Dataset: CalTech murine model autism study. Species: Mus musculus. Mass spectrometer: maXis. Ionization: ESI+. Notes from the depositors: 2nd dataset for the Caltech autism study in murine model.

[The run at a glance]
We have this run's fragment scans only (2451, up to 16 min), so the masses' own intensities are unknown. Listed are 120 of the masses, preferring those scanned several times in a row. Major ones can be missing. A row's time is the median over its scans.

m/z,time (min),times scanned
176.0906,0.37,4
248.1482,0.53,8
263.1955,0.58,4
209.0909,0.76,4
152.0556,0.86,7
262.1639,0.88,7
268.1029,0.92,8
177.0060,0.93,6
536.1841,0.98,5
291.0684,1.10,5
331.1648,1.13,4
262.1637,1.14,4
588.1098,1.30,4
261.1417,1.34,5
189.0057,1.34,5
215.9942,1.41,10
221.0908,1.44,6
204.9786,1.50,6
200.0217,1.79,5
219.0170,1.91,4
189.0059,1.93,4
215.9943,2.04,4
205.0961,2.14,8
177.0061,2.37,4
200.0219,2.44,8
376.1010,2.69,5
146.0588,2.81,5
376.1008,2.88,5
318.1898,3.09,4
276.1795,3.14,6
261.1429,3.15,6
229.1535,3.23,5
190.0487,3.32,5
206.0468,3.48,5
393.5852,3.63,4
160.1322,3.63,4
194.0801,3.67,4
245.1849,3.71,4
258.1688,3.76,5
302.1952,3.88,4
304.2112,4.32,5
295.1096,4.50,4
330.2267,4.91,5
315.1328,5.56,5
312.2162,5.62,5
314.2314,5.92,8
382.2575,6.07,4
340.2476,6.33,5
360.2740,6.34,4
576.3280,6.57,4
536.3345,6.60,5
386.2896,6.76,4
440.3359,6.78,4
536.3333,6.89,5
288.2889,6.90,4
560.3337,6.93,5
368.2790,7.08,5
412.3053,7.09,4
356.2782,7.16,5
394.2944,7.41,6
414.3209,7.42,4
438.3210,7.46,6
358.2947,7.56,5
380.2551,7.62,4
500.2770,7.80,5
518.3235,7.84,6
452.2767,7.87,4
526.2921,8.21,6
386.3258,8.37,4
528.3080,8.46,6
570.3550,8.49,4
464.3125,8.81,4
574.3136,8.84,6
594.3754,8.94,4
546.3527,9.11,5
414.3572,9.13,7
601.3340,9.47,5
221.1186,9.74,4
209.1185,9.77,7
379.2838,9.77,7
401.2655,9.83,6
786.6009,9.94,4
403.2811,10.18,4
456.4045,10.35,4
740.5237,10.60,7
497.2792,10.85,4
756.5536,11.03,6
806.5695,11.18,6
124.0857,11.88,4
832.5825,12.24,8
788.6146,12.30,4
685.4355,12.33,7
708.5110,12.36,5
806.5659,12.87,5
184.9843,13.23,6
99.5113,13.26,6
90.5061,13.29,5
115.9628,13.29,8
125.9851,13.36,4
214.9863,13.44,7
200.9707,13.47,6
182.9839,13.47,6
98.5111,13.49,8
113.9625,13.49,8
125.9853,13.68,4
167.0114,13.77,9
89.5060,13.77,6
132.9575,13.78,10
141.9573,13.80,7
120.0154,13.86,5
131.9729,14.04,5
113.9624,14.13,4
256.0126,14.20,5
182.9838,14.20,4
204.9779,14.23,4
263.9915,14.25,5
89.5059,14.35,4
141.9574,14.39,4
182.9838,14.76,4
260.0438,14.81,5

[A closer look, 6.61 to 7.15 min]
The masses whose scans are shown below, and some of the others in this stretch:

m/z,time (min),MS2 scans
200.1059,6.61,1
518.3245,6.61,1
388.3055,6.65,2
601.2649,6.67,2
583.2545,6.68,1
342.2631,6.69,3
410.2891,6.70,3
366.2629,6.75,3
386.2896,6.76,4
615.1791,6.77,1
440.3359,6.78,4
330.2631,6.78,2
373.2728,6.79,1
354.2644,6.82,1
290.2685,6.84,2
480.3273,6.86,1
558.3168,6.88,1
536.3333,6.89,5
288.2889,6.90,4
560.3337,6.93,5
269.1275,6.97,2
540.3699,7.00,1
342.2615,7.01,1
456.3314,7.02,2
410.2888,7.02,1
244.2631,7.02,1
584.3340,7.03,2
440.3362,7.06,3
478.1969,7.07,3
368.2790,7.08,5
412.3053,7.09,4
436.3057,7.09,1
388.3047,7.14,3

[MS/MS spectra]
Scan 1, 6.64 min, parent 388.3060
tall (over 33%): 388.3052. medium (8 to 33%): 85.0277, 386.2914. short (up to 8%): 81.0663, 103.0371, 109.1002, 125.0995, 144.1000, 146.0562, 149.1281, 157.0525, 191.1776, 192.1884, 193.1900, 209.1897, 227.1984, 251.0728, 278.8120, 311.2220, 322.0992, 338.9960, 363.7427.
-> Fragments are those of a acylcarnitine. Mass fits CAR 14:0;O, C21H41NO5, as [M+H]+.
Annotated peaks:
- 85.0277: C4H5O2+
- 103.0371: C4H7O3+
- 109.1002: C8H13+
- 144.1000: C7H14NO2+
- 191.1776: C14H23+
- 209.1897: C14H25O+ (loss of C7H17NO4)
- 227.1984: C14H27O2+ (loss of C7H15NO3)
- 311.2220: C18H31O4+
- 388.3052: C21H42NO5+ (precursor)

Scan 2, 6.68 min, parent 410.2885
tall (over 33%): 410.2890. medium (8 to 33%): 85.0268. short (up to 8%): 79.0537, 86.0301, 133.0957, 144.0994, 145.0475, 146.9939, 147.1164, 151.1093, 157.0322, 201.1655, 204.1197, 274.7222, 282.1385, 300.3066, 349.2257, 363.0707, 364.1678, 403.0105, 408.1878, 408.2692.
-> Comes out with scan 1, and the two masses fit one molecule, C21H41NO5, as [M+H]+ there and [M+Na]+ here. The ion is then C21H41NNaO5+.
Annotated peaks:
- 79.0537: C6H7+
- 144.0994: C7H14NO2+
- 147.1164: C11H15+
- 204.1197: C9H18NO4+
- 410.2890: C21H41NNaO5+ (precursor)

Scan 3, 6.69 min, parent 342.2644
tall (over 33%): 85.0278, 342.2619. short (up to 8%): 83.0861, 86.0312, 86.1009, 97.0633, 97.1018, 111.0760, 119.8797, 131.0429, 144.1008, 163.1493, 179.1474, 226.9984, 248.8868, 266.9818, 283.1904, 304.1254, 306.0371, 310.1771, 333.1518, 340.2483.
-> [M+H]+ of CAR 12:1, C19H35NO4 (rule-based lipid annotation).
Annotated peaks:
- 83.0861: C6H11+
- 85.0278: C4H5O2+
- 97.0633: C6H9O+
- 97.1018: C7H13+
- 144.1008: C7H14NO2+ (loss of C12H22O2)
- 283.1904: C16H27O4+ (loss of C3H9N)
- 342.2619: C19H36NO4+ (precursor)

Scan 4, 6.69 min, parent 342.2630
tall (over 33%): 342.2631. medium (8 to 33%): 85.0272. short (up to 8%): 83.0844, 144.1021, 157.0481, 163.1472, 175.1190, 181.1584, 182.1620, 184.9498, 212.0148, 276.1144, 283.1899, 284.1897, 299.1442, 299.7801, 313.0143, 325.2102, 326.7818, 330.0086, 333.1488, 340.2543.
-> acylcarnitine; CAR 12:1; C19H35NO4; [M+H]+.
Annotated peaks:
- 83.0844: C6H11+
- 85.0272: C4H5O2+
- 144.1021: C7H14NO2+ (loss of C12H22O2)
- 157.0481: C7H9O4+ (loss of C12H27N)
- 163.1472: C12H19+ (loss of C7H17NO4)
- 181.1584: C12H21O+ (loss of C7H15NO3)
- 283.1899: C16H27O4+ (loss of C3H9N)
- 342.2631: C19H36NO4+ (precursor)

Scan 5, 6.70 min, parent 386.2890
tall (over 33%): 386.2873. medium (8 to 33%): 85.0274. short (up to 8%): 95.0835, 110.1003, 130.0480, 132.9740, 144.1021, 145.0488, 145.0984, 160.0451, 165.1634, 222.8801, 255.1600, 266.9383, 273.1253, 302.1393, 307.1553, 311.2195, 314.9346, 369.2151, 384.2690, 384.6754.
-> CAR 14:1;O, C21H39NO5, [M+H]+; acylcarnitine by its class-specific fragments. Only the carbons, unsaturation and extra oxygens of the chain are known.
Annotated peaks:
- 85.0274: C4H5O2+
- 95.0835: C7H11+
- 130.0480: C5H8NO3+
- 144.1021: C7H14NO2+
- 145.0488: C6H9O4+
- 165.1634: C12H21+
- 311.2195: C18H31O4+ (loss of C3H9NO)
- 386.2873: C21H40NO5+ (precursor)

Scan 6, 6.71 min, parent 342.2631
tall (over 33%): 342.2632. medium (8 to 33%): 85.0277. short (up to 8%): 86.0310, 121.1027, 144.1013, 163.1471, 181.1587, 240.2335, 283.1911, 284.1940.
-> Level 3: CAR 12:1 | C19H35NO4 | [M+H]+.
Annotated peaks:
- 85.0277: C4H5O2+
- 144.1013: C7H14NO2+ (loss of C12H22O2)
- 163.1471: C12H19+ (loss of C7H17NO4)
- 181.1587: C12H21O+ (loss of C7H15NO3)
- 342.2632: C19H36NO4+ (precursor)

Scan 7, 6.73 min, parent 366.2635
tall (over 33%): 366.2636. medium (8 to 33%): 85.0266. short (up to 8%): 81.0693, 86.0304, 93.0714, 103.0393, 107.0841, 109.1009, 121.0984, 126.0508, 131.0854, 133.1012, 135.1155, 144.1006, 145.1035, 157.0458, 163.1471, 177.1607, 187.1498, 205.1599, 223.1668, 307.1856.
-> acylcarnitine; CAR 14:3; C21H35NO4; [M+H]+.
Annotated peaks:
- 81.0693: C6H9+
- 85.0266: C4H5O2+
- 107.0841: C8H11+
- 109.1009: C8H13+
- 133.1012: C10H13+
- 135.1155: C10H15+
- 144.1006: C7H14NO2+
- 163.1471: C12H19+
- 223.1668: C14H23O2+ (loss of C7H13NO2)
- 307.1856: C18H27O4+ (loss of C3H9N)
- 366.2636: C21H36NO4+ (precursor)

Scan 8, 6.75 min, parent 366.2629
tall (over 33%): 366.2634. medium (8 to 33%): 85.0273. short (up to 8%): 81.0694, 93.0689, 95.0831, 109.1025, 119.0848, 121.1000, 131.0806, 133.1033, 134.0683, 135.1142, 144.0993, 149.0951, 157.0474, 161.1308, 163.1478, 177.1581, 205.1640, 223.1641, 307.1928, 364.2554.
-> Ion formula C21H36NO4+; adduct and structure open. (p = 1.00). Likely class: Fatty Acyls.
Annotated peaks:
- 81.0694: C6H9+
- 85.0273: C4H5O2+
- 93.0689: C7H9+
- 119.0848: C9H11+
- 121.1000: C9H13+
- 149.0951: C10H13O+
- 157.0474: C7H9O4+
- 161.1308: C12H17+
- 163.1478: C12H19+
- 366.2634: C21H36NO4+ (precursor)

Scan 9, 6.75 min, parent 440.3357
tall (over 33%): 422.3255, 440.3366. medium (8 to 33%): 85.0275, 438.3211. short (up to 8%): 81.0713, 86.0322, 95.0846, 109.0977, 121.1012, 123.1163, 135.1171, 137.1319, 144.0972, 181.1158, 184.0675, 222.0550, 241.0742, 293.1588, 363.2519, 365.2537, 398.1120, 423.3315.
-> Ion formula C25H46NO5+; adduct and structure open. (p = 0.98).
Annotated peaks:
- 85.0275: C4H5O2+
- 95.0846: C7H11+
- 121.1012: C9H13+
- 123.1163: C9H15+
- 135.1171: C10H15+
- 363.2519: C22H35O4+
- 422.3255: C25H44NO4+ (loss of H2O)
- 440.3366: C25H46NO5+ (precursor)

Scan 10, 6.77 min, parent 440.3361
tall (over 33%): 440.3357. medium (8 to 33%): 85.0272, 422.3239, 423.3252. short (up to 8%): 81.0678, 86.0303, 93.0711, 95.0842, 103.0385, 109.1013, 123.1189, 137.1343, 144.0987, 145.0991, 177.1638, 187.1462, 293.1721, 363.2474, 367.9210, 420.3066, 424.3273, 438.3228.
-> Ion formula C25H46NO5+; adduct and structure open. (p = 0.98).
Annotated peaks:
- 81.0678: C6H9+
- 85.0272: C4H5O2+
- 95.0842: C7H11+
- 103.0385: C4H7O3+
- 109.1013: C8H13+
- 177.1638: C13H21+
- 187.1462: C14H19+
- 363.2474: C22H35O4+
- 422.3239: C25H44NO4+ (loss of H2O)
- 440.3357: C25H46NO5+ (precursor)

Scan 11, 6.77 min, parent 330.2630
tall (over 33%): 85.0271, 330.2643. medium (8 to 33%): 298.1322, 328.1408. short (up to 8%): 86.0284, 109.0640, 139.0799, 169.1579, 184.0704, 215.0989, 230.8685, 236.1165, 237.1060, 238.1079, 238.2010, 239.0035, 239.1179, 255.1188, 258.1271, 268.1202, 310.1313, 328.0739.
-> Ion formula C18H36NO4+; adduct and structure open. (p = 0.95). Likely class: Fatty Acyls.
Annotated peaks:
- 85.0271: C4H5O2+
- 109.0640: C7H9O+
- 169.1579: C11H21O+ (loss of C7H15NO3)
- 330.2643: C18H36NO4+ (precursor)

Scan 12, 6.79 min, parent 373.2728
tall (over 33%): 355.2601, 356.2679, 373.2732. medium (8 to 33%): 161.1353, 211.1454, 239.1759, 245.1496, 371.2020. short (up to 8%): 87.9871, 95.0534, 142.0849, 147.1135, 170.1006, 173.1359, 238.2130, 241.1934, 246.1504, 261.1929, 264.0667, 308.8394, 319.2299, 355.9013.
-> Ion formula C24H37O3+; adduct and structure open. (p = 0.99). Likely class: Steroids and steroid derivatives.
Annotated peaks:
- 211.1454: C16H19+ (loss of C8H18O3)
- 239.1759: C18H23+ (loss of C6H14O3)
- 241.1934: C18H25+ (loss of C6H12O3)
- 245.1496: C16H21O2+ (loss of C8H16O)
- 355.2601: C24H35O2+ (loss of H2O)
- 373.2732: C24H37O3+ (precursor)

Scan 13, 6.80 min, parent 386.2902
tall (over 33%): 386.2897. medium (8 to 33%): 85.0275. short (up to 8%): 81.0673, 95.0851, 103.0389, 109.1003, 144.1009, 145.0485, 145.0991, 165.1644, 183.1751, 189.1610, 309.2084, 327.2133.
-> CAR 14:1;O, C21H39NO5, [M+H]+; acylcarnitine by its class-specific fragments. Only the carbons, unsaturation and extra oxygens of the chain are known.
Annotated peaks:
- 85.0275: C4H5O2+
- 95.0851: C7H11+
- 103.0389: C4H7O3+
- 109.1003: C8H13+
- 144.1009: C7H14NO2+
- 145.0485: C6H9O4+
- 189.1610: C14H21+
- 327.2133: C18H31O5+ (loss of C3H9N)
- 386.2897: C21H40NO5+ (precursor)

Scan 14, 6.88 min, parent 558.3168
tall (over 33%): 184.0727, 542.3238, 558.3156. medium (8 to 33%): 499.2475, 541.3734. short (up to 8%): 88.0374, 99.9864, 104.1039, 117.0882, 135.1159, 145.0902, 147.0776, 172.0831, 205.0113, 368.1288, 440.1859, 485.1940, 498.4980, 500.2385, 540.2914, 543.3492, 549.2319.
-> Best ion formula, uncertain: C28H49NO8P+. (p = 0.83). Likely class: Glycerophospholipids.
Annotated peaks:
- 88.0374: C3H6NO2+
- 135.1159: C10H15+
- 500.2385: C24H39NO8P+ (loss of C4H10)
- 558.3156: C28H49NO8P+ (precursor)

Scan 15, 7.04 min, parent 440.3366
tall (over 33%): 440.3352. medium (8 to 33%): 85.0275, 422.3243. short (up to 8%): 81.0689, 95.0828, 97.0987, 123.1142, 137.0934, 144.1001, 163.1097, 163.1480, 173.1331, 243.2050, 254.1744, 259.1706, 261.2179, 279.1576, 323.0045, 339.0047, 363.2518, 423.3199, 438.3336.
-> Fragments are those of a acylcarnitine. Mass fits CAR 18:2;O, C25H45NO5, as [M+H]+.
Annotated peaks:
- 81.0689: C6H9+
- 85.0275: C4H5O2+
- 144.1001: C7H14NO2+
- 163.1097: C11H15O+
- 163.1480: C12H19+
- 254.1744: C14H24NO3+ (loss of C11H22O2)
- 261.2179: C18H29O+ (loss of C7H17NO4)
- 363.2518: C22H35O4+
- 422.3243: C25H44NO4+ (loss of H2O)

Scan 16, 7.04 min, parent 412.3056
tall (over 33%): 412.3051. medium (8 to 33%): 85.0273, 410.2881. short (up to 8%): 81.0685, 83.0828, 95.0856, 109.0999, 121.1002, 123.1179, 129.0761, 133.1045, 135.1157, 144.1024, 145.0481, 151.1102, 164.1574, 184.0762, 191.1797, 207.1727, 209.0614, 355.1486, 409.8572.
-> [M+H]+ of CAR 16:2;O, C23H41NO5 (rule-based lipid annotation).
Annotated peaks:
- 81.0685: C6H9+
- 85.0273: C4H5O2+
- 95.0856: C7H11+
- 109.0999: C8H13+
- 121.1002: C9H13+
- 135.1157: C10H15+
- 144.1024: C7H14NO2+
- 145.0481: C6H9O4+
- 151.1102: C10H15O+
- 191.1797: C14H23+
- 207.1727: C14H23O+
- 412.3051: C23H42NO5+ (precursor)

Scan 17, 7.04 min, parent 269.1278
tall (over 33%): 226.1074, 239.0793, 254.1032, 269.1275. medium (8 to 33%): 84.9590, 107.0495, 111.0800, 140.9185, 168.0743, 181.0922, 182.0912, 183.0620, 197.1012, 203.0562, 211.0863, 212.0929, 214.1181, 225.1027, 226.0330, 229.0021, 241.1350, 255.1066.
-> Likely formula C16H16N2O2 ([M+H]+, ion C16H17N2O2+). (p = 0.91).
Annotated peaks:
- 107.0495: C7H7O+ (loss of C9H10N2O)
- 111.0800: C7H11O+ (loss of C9H6N2O)
- 211.0863: C13H11N2O+ (loss of C3H6O)
- 225.1027: C14H13N2O+ (loss of C2H4O)
- 239.0793: C14H11N2O2+ (loss of C2H6)
- 269.1275: C16H17N2O2+ (precursor)

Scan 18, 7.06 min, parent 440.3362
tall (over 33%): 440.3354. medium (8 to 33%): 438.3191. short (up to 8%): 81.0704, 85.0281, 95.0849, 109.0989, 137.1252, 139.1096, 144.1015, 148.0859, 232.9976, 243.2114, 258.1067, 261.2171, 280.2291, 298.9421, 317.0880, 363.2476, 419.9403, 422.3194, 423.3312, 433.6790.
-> Lipid: CAR 18:2;O (C25H45NO5, [M+H]+).
Annotated peaks:
- 81.0704: C6H9+
- 85.0281: C4H5O2+
- 95.0849: C7H11+
- 109.0989: C8H13+
- 139.1096: C9H15O+
- 144.1015: C7H14NO2+
- 261.2171: C18H29O+ (loss of C7H17NO4)
- 363.2476: C22H35O4+
- 440.3354: C25H46NO5+ (precursor)

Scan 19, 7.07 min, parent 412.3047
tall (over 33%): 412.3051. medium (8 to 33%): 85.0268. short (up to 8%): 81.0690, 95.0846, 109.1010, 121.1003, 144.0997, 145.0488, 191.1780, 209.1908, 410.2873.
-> Level 3: CAR 16:2;O | C23H41NO5 | [M+H]+.
Annotated peaks:
- 81.0690: C6H9+
- 85.0268: C4H5O2+
- 95.0846: C7H11+
- 109.1010: C8H13+
- 121.1003: C9H13+
- 144.0997: C7H14NO2+
- 145.0488: C6H9O4+
- 191.1780: C14H23+
- 412.3051: C23H42NO5+ (precursor)

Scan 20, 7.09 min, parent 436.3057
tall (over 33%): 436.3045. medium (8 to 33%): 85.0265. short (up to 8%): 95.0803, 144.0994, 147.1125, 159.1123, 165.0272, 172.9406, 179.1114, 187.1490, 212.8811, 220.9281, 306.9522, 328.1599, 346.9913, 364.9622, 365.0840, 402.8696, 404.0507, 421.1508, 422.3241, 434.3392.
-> acylcarnitine; CAR 18:4;O; C25H41NO5; [M+H]+.
Annotated peaks:
- 85.0265: C4H5O2+
- 144.0994: C7H14NO2+
- 436.3045: C25H42NO5+ (precursor)

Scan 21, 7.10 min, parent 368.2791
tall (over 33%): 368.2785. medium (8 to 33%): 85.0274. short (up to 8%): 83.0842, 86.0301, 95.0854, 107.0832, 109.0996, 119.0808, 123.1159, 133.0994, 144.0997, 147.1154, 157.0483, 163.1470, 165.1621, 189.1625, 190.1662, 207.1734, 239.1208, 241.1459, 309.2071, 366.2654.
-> Level 3: CAR 14:2 | C21H37NO4 | [M+H]+. The chain is known only by its carbons and double bonds.
Annotated peaks:
- 85.0274: C4H5O2+
- 95.0854: C7H11+
- 123.1159: C9H15+
- 144.0997: C7H14NO2+
- 163.1470: C12H19+
- 189.1625: C14H21+ (loss of C7H17NO4)
- 368.2785: C21H38NO4+ (precursor)

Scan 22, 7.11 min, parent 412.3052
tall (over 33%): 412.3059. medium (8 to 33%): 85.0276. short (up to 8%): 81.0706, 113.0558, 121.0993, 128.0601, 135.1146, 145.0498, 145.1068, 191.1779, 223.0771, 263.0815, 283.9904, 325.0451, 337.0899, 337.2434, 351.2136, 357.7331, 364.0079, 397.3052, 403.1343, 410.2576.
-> Lipid: CAR 16:2;O (C23H41NO5, [M+H]+).
Annotated peaks:
- 81.0706: C6H9+
- 85.0276: C4H5O2+
- 121.0993: C9H13+
- 135.1146: C10H15+
- 145.0498: C6H9O4+
- 191.1779: C14H23+
- 412.3059: C23H42NO5+ (precursor)

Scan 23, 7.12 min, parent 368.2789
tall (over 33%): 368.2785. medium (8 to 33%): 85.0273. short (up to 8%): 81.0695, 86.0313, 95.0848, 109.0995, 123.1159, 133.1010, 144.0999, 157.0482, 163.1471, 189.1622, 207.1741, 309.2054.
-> Level 3: CAR 14:2 | C21H37NO4 | [M+H]+.
Annotated peaks:
- 81.0695: C6H9+
- 85.0273: C4H5O2+
- 95.0848: C7H11+
- 123.1159: C9H15+
- 133.1010: C10H13+
- 144.0999: C7H14NO2+
- 157.0482: C7H9O4+
- 163.1471: C12H19+
- 189.1622: C14H21+ (loss of C7H17NO4)
- 207.1741: C14H23O+ (loss of C7H15NO3)
- 309.2054: C18H29O4+ (loss of C3H9N)
- 368.2785: C21H38NO4+ (precursor)

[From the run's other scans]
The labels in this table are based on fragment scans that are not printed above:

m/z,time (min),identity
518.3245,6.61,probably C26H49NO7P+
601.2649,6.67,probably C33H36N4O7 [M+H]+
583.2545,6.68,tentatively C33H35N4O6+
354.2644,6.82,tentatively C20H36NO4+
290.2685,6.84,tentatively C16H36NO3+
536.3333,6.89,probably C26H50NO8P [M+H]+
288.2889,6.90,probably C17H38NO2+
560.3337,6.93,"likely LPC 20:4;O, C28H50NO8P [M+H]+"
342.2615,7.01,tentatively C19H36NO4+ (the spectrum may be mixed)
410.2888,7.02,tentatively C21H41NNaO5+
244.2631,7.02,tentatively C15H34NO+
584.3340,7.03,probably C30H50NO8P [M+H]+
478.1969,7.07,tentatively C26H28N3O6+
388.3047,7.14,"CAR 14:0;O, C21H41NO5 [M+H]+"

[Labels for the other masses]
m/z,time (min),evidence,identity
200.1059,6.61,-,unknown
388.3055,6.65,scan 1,"CAR 14:0;O, C21H41NO5 [M+H]+"
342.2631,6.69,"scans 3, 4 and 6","CAR 12:1, C19H35NO4 [M+H]+"
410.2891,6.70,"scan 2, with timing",probably [M+Na]+ of the molecule that gives 388.3055 (CAR 14:0;O)
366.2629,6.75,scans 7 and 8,"CAR 14:3, C21H35NO4 [M+H]+"
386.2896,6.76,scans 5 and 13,"CAR 14:1;O, C21H39NO5 [M+H]+"
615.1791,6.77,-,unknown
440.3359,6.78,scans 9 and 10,C25H46NO5+
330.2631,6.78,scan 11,C18H36NO4+
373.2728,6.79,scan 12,C24H37O3+
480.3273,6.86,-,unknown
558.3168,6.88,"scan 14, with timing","tentatively C28H49NO8P+, though it may just be [M+Na]+ of the molecule that gives 536.3333 (C26H50NO8P)"
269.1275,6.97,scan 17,probably C16H16N2O2 [M+H]+
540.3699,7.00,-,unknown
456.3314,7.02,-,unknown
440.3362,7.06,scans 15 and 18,"CAR 18:2;O, C25H45NO5 [M+H]+"
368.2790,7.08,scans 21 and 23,"CAR 14:2, C21H37NO4 [M+H]+"
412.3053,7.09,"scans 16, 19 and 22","CAR 16:2;O, C23H41NO5 [M+H]+"
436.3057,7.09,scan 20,"CAR 18:4;O, C25H41NO5 [M+H]+"

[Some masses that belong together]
- At 6.65 min, 2 masses probably come from one molecule, CAR 14:0;O (C21H41NO5): 388.3055 [M+H]+ and 410.2891 [M+Na]+.